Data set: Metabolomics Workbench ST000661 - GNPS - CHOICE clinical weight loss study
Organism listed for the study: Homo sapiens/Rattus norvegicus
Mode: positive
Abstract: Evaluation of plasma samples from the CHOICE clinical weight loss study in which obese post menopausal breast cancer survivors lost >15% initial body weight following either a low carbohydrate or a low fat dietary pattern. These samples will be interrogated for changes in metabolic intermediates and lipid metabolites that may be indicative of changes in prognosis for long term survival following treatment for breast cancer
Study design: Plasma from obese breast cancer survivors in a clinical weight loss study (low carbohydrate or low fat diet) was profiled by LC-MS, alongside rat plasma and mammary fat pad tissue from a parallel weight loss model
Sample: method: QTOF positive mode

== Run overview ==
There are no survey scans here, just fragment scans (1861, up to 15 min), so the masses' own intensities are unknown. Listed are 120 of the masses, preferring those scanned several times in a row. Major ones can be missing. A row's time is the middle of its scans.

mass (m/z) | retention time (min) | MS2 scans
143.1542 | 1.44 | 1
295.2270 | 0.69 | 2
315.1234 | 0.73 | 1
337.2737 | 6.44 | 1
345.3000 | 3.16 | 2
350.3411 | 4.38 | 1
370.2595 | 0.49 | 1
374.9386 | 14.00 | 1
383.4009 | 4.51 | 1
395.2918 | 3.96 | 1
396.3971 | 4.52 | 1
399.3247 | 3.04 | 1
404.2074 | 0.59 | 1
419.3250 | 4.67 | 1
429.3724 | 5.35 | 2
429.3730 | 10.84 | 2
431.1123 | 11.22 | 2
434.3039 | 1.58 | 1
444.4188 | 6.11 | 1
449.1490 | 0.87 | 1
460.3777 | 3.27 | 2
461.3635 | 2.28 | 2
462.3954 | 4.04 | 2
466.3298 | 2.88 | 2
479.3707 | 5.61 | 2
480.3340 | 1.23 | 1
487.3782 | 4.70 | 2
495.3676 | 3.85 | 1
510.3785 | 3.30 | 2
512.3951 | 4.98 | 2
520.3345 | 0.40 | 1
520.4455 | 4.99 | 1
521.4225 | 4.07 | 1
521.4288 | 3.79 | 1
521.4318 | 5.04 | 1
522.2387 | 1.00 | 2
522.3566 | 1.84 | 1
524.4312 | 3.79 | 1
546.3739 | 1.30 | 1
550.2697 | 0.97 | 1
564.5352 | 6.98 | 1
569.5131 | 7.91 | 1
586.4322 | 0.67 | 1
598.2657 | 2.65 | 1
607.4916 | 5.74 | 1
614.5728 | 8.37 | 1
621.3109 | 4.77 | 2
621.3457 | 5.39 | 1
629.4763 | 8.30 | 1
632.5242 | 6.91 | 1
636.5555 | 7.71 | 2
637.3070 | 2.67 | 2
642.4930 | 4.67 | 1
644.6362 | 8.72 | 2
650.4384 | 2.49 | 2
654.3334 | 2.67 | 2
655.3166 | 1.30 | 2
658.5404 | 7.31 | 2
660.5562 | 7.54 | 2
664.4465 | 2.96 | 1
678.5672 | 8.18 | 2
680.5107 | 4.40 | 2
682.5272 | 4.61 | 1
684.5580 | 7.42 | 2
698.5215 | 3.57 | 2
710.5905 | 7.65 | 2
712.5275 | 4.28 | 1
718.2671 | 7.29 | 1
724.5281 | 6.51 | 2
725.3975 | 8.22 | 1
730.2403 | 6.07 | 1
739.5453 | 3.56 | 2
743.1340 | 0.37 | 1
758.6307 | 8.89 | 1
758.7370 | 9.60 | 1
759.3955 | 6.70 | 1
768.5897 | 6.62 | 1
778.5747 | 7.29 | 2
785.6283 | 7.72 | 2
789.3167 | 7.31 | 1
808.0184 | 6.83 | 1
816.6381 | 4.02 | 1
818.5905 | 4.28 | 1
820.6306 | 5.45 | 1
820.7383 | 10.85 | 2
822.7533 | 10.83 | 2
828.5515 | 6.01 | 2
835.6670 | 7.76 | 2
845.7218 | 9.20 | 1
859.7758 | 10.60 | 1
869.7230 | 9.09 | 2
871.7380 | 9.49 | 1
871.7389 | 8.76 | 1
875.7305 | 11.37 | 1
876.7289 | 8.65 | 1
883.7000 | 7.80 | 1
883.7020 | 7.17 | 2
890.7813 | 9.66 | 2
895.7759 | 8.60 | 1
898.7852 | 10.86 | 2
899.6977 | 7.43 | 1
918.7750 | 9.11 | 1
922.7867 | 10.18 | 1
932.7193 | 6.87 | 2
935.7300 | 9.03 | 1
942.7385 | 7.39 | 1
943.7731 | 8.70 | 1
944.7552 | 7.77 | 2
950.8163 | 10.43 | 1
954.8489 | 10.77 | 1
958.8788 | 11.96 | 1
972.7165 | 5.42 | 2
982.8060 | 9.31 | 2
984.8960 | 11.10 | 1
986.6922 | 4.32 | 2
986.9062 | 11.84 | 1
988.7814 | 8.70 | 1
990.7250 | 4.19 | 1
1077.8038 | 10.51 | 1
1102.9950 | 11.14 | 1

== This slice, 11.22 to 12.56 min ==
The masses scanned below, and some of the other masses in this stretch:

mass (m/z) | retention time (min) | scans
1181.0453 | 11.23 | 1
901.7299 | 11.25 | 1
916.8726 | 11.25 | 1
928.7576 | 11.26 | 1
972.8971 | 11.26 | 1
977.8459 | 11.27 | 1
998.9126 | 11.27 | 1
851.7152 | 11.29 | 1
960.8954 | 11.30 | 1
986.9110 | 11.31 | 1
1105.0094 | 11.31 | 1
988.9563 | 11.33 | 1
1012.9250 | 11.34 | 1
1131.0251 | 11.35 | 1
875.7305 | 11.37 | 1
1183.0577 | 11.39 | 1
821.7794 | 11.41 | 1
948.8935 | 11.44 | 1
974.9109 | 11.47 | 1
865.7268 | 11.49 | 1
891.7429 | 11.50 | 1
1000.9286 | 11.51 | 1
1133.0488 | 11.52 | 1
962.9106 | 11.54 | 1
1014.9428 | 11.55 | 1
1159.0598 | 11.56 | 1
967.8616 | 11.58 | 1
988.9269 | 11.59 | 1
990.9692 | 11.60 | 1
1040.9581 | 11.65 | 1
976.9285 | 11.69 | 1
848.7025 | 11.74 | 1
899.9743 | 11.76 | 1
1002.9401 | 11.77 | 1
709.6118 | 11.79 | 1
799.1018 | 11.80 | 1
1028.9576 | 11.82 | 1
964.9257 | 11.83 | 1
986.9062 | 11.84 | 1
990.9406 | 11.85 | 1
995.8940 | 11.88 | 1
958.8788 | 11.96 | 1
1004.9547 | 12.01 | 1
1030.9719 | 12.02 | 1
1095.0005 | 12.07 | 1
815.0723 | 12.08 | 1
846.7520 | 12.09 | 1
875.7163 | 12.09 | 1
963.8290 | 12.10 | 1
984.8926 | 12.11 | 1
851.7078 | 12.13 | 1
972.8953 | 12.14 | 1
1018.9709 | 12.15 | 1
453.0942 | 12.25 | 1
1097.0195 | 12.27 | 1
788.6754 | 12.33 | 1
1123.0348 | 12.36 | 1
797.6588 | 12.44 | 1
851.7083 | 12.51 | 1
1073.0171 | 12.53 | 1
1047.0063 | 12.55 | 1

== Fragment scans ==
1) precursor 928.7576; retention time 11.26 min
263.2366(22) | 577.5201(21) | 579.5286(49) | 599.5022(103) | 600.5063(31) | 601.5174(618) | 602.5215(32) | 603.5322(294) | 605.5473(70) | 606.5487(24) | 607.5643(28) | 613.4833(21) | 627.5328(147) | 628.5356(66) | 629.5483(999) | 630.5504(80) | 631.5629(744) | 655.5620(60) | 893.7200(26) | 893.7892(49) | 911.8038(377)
Ion formula probably C55H103NNaO8+. Another ion of the same compound would help confirm this.

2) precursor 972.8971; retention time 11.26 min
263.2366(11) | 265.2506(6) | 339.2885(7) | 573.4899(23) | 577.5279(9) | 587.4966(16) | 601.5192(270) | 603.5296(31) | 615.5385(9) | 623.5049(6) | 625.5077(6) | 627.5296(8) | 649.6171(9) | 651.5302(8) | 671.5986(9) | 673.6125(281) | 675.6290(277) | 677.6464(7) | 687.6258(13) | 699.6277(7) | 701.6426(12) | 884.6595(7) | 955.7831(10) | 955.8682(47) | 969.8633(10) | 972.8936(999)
triacylglycerol; TG 59:3; C62H114O6; [M+NH4]+. Only the total of carbons and double bonds is known.

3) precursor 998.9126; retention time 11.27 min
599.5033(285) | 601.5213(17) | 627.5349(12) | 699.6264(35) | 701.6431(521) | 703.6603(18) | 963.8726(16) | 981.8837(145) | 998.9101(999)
Fragment formulas: 981.8837 C64H117O6+, 701.6431 C46H85O4+, 599.5033 C39H67O4+. Lipid: TG 61:4 (C64H116O6, [M+NH4]+). Sum composition; the individual chains are not resolved.

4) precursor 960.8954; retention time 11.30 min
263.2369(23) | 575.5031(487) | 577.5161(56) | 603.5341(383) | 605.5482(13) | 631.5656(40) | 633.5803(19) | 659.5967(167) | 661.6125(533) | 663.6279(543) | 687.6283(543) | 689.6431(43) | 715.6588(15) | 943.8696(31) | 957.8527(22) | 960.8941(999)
triacylglycerol; TG 58:2; C61H114O6; [M+NH4]+.

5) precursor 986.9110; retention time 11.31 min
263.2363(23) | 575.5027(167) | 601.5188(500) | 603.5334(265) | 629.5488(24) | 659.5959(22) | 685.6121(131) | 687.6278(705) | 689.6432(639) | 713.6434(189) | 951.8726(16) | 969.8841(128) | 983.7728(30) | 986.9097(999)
Fragments: 689.6432 C45H85O4+, 687.6278 C45H83O4+. triacylglycerol; TG 60:3; C63H116O6; [M+NH4]+.

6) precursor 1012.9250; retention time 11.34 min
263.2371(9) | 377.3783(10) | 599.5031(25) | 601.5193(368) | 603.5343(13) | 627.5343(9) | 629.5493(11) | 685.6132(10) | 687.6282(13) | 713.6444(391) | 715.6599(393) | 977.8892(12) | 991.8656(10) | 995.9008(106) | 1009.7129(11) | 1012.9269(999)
Lipid: TG 62:4 (C65H118O6, [M+NH4]+).

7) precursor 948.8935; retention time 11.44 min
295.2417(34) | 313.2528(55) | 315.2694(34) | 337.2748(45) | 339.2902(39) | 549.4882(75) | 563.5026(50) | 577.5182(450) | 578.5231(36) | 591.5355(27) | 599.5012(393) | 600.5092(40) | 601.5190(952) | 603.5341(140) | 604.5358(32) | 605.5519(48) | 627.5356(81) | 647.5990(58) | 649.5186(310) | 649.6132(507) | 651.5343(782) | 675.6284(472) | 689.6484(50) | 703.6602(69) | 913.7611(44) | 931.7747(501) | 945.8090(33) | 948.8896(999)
triacylglycerol; TG 57:1; C60H114O6; [M+NH4]+. Only the total of carbons and double bonds is known.

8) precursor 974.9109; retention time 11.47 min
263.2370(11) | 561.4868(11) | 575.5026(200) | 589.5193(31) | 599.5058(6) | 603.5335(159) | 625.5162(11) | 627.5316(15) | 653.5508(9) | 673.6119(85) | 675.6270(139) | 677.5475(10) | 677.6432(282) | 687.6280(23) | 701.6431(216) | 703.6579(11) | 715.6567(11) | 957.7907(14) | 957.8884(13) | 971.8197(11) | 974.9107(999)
triacylglycerol; TG 59:2; C62H116O6; [M+NH4]+.

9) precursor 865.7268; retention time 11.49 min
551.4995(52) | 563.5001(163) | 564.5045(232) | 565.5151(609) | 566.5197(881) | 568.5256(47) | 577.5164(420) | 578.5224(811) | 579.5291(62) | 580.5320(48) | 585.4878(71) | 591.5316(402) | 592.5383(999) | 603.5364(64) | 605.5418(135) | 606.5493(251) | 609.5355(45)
Ion formula probably C54H98NaO6+.

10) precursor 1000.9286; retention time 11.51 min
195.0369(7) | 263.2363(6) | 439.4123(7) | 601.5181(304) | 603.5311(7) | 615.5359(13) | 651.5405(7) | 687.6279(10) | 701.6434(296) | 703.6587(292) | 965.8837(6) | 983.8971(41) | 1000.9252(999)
triacylglycerol; TG 61:3; C64H118O6; [M+NH4]+. Only the total of carbons and double bonds is known.

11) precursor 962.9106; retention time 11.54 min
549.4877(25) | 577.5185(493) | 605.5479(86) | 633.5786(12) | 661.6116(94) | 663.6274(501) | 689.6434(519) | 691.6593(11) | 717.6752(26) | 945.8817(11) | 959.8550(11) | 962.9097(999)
Assigned ions: 689.6434 C45H85O4+, 663.6274 C43H83O4+. Level 3: TG 58:1 | C61H116O6 | [M+NH4]+.

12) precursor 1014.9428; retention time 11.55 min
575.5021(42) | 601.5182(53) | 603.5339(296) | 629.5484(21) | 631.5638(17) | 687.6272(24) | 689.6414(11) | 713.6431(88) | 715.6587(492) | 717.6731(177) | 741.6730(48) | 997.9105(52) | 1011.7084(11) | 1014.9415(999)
Lipid: TG 62:3 (C65H120O6, [M+NH4]+).

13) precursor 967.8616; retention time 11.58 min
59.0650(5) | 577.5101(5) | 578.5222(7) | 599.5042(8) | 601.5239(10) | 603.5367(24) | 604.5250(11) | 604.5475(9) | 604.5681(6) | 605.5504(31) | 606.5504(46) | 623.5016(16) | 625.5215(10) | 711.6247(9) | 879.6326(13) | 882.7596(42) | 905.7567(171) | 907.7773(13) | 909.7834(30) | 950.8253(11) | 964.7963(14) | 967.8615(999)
Comes out with scan 11, and together they fit one molecule, C61H116O6, as [M+NH4]+ there and [M+Na]+ here. So this ion is probably C61H116NaO6+.

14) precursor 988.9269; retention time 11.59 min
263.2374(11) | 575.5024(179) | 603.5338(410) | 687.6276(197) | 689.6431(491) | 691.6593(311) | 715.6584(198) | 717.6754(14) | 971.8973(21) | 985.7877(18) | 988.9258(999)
[M+NH4]+ of TG 60:2, C63H118O6 (rule-based lipid annotation). Sum composition; the individual chains are not resolved.

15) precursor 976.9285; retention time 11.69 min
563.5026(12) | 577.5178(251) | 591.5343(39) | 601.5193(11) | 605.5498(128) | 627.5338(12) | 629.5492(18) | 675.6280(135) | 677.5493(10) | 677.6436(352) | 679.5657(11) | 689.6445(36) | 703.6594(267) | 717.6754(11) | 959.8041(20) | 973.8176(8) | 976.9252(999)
[M+NH4]+ of TG 59:1, C62H118O6 (rule-based lipid annotation).

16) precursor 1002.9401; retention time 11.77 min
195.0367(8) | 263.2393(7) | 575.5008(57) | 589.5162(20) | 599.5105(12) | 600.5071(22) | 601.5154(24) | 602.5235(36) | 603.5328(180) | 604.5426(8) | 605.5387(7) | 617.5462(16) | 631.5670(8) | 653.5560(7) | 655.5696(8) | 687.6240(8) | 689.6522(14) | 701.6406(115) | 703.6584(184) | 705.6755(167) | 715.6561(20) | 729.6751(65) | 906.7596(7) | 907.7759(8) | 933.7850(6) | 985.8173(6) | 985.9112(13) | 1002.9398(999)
Level 3: TG 61:2 | C64H120O6 | [M+NH4]+.

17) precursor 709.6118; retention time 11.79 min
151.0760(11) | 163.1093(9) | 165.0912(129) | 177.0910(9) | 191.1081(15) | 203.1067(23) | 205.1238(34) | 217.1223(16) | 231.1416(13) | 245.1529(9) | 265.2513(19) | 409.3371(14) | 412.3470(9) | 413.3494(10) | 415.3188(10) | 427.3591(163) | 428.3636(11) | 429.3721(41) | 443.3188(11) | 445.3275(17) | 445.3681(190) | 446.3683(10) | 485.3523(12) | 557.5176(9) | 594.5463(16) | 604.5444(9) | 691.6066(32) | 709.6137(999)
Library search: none. Tentative formulas, best first: C47H81O4+ 0.64. If right, neutral C47H80O4, [M+H]+.

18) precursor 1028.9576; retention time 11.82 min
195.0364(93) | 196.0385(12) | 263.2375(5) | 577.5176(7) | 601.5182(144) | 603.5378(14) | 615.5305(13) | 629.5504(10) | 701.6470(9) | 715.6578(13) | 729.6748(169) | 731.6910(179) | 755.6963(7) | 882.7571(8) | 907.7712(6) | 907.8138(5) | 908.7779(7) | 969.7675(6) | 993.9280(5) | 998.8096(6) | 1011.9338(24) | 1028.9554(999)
C66H126NO6+; most likely C66H122O6 as [M+NH4]+. No structure assigned. Class: Glycerolipids.

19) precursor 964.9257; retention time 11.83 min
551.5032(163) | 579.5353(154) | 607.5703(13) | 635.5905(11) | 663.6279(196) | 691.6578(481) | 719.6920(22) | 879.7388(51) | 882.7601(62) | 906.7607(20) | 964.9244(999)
Fragment formulas: 719.6920 C47H91O4+, 691.6578 C45H87O4+, 663.6279 C43H83O4+, 579.5353 C37H71O4+, 551.5032 C35H67O4+. Level 3: TG 58:0 | C61H118O6 | [M+NH4]+. Only the total of carbons and double bonds is known.

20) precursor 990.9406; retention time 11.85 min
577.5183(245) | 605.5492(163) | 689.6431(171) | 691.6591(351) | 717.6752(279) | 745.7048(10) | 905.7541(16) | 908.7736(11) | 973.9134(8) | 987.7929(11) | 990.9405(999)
[M+NH4]+ of TG 60:1, C63H120O6 (rule-based lipid annotation). Sum composition; the individual chains are not resolved.

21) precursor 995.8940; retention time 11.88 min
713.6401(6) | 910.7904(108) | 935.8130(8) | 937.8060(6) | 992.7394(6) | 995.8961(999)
Appears at about the same time as scan 20, and the two masses fit one molecule, C63H120O6, as [M+NH4]+ there and [M+Na]+ here. The ion is then C63H120NaO6+.

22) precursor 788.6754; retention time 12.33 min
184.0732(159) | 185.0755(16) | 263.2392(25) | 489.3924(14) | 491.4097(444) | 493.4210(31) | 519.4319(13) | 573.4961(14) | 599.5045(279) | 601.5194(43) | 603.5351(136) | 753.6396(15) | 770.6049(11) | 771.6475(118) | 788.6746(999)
[M+NH4]+ of TG 46:4, C49H86O6 (rule-based lipid annotation).

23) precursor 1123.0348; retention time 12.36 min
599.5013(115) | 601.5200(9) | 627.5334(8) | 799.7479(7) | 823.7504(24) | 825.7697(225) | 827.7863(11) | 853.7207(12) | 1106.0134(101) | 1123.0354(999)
Ion formula probably C73H136NO6+.

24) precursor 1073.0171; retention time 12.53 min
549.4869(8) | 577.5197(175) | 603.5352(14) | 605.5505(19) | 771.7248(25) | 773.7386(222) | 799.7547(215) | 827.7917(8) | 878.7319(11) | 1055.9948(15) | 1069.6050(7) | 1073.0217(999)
Ion formula probably C69H134NO6+.

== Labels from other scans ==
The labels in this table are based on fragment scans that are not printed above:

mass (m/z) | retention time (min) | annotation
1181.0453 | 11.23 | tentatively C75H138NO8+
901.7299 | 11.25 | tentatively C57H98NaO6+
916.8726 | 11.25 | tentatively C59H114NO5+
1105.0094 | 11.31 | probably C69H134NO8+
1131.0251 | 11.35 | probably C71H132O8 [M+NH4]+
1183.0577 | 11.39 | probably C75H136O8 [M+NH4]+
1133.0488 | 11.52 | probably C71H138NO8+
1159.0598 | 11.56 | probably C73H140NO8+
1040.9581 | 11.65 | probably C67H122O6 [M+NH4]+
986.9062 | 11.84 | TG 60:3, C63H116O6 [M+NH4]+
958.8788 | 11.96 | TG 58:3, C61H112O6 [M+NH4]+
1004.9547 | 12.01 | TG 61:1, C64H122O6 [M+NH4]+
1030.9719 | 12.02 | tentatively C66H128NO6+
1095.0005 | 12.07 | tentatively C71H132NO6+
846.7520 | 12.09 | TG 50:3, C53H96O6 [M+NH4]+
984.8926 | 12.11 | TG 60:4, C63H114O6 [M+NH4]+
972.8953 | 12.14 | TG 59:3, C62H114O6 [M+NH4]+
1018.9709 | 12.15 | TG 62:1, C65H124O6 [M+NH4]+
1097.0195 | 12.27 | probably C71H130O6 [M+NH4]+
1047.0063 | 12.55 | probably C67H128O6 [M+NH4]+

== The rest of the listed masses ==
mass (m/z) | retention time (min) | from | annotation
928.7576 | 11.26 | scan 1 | tentatively C55H103NNaO8+
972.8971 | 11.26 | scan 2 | TG 59:3, C62H114O6 [M+NH4]+
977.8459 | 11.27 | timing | probably [M+Na]+ of the molecule that gives 972.8971 (TG 59:3)
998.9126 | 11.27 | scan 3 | TG 61:4, C64H116O6 [M+NH4]+
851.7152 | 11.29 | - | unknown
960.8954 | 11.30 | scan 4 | TG 58:2, C61H114O6 [M+NH4]+
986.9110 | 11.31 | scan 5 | TG 60:3, C63H116O6 [M+NH4]+
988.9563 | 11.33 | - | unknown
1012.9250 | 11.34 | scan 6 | TG 62:4, C65H118O6 [M+NH4]+
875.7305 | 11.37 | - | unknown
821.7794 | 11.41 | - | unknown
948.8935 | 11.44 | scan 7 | TG 57:1, C60H114O6 [M+NH4]+
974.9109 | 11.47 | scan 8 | TG 59:2, C62H116O6 [M+NH4]+
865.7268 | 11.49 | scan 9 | tentatively C54H98NaO6+
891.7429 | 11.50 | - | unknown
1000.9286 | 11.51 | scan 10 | TG 61:3, C64H118O6 [M+NH4]+
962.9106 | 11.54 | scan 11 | TG 58:1, C61H116O6 [M+NH4]+
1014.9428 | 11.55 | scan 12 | TG 62:3, C65H120O6 [M+NH4]+
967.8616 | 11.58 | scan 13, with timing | probably [M+Na]+ of the molecule that gives 962.9106 (TG 58:1)
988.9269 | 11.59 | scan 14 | TG 60:2, C63H118O6 [M+NH4]+
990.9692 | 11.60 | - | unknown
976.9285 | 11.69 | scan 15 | TG 59:1, C62H118O6 [M+NH4]+
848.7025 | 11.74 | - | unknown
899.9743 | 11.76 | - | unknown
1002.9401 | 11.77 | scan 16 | TG 61:2, C64H120O6 [M+NH4]+
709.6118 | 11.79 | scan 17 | unknown
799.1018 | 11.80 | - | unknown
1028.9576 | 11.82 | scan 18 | probably C66H122O6 [M+NH4]+
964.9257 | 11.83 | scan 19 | TG 58:0, C61H118O6 [M+NH4]+
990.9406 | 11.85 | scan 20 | TG 60:1, C63H120O6 [M+NH4]+
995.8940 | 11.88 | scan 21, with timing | probably [M+Na]+ of the molecule that gives 990.9406 (TG 60:1)
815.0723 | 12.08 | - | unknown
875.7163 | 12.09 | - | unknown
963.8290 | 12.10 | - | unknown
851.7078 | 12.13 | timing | probably [M+Na]+ of the molecule that gives 846.7520 (TG 50:3)
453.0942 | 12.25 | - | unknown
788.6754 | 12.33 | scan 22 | TG 46:4, C49H86O6 [M+NH4]+
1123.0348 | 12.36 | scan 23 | tentatively C73H136NO6+
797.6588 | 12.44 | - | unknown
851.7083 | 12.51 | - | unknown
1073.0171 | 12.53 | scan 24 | tentatively C69H134NO6+

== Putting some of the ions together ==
- At 11.26 min, 2 masses probably come from one molecule, TG 59:3 (C62H114O6): 972.8971 [M+NH4]+ and 977.8459 [M+Na]+.
- At 11.54 min, 2 masses probably come from one molecule, TG 58:1 (C61H116O6): 962.9106 [M+NH4]+ and 967.8616 [M+Na]+.
- At 11.85 min, 2 masses probably come from one molecule, TG 60:1 (C63H120O6): 990.9406 [M+NH4]+ and 995.8940 [M+Na]+.
- At 12.09 min, 2 masses probably come from one molecule, TG 50:3 (C53H96O6): 846.7520 [M+NH4]+ and 851.7078 [M+Na]+.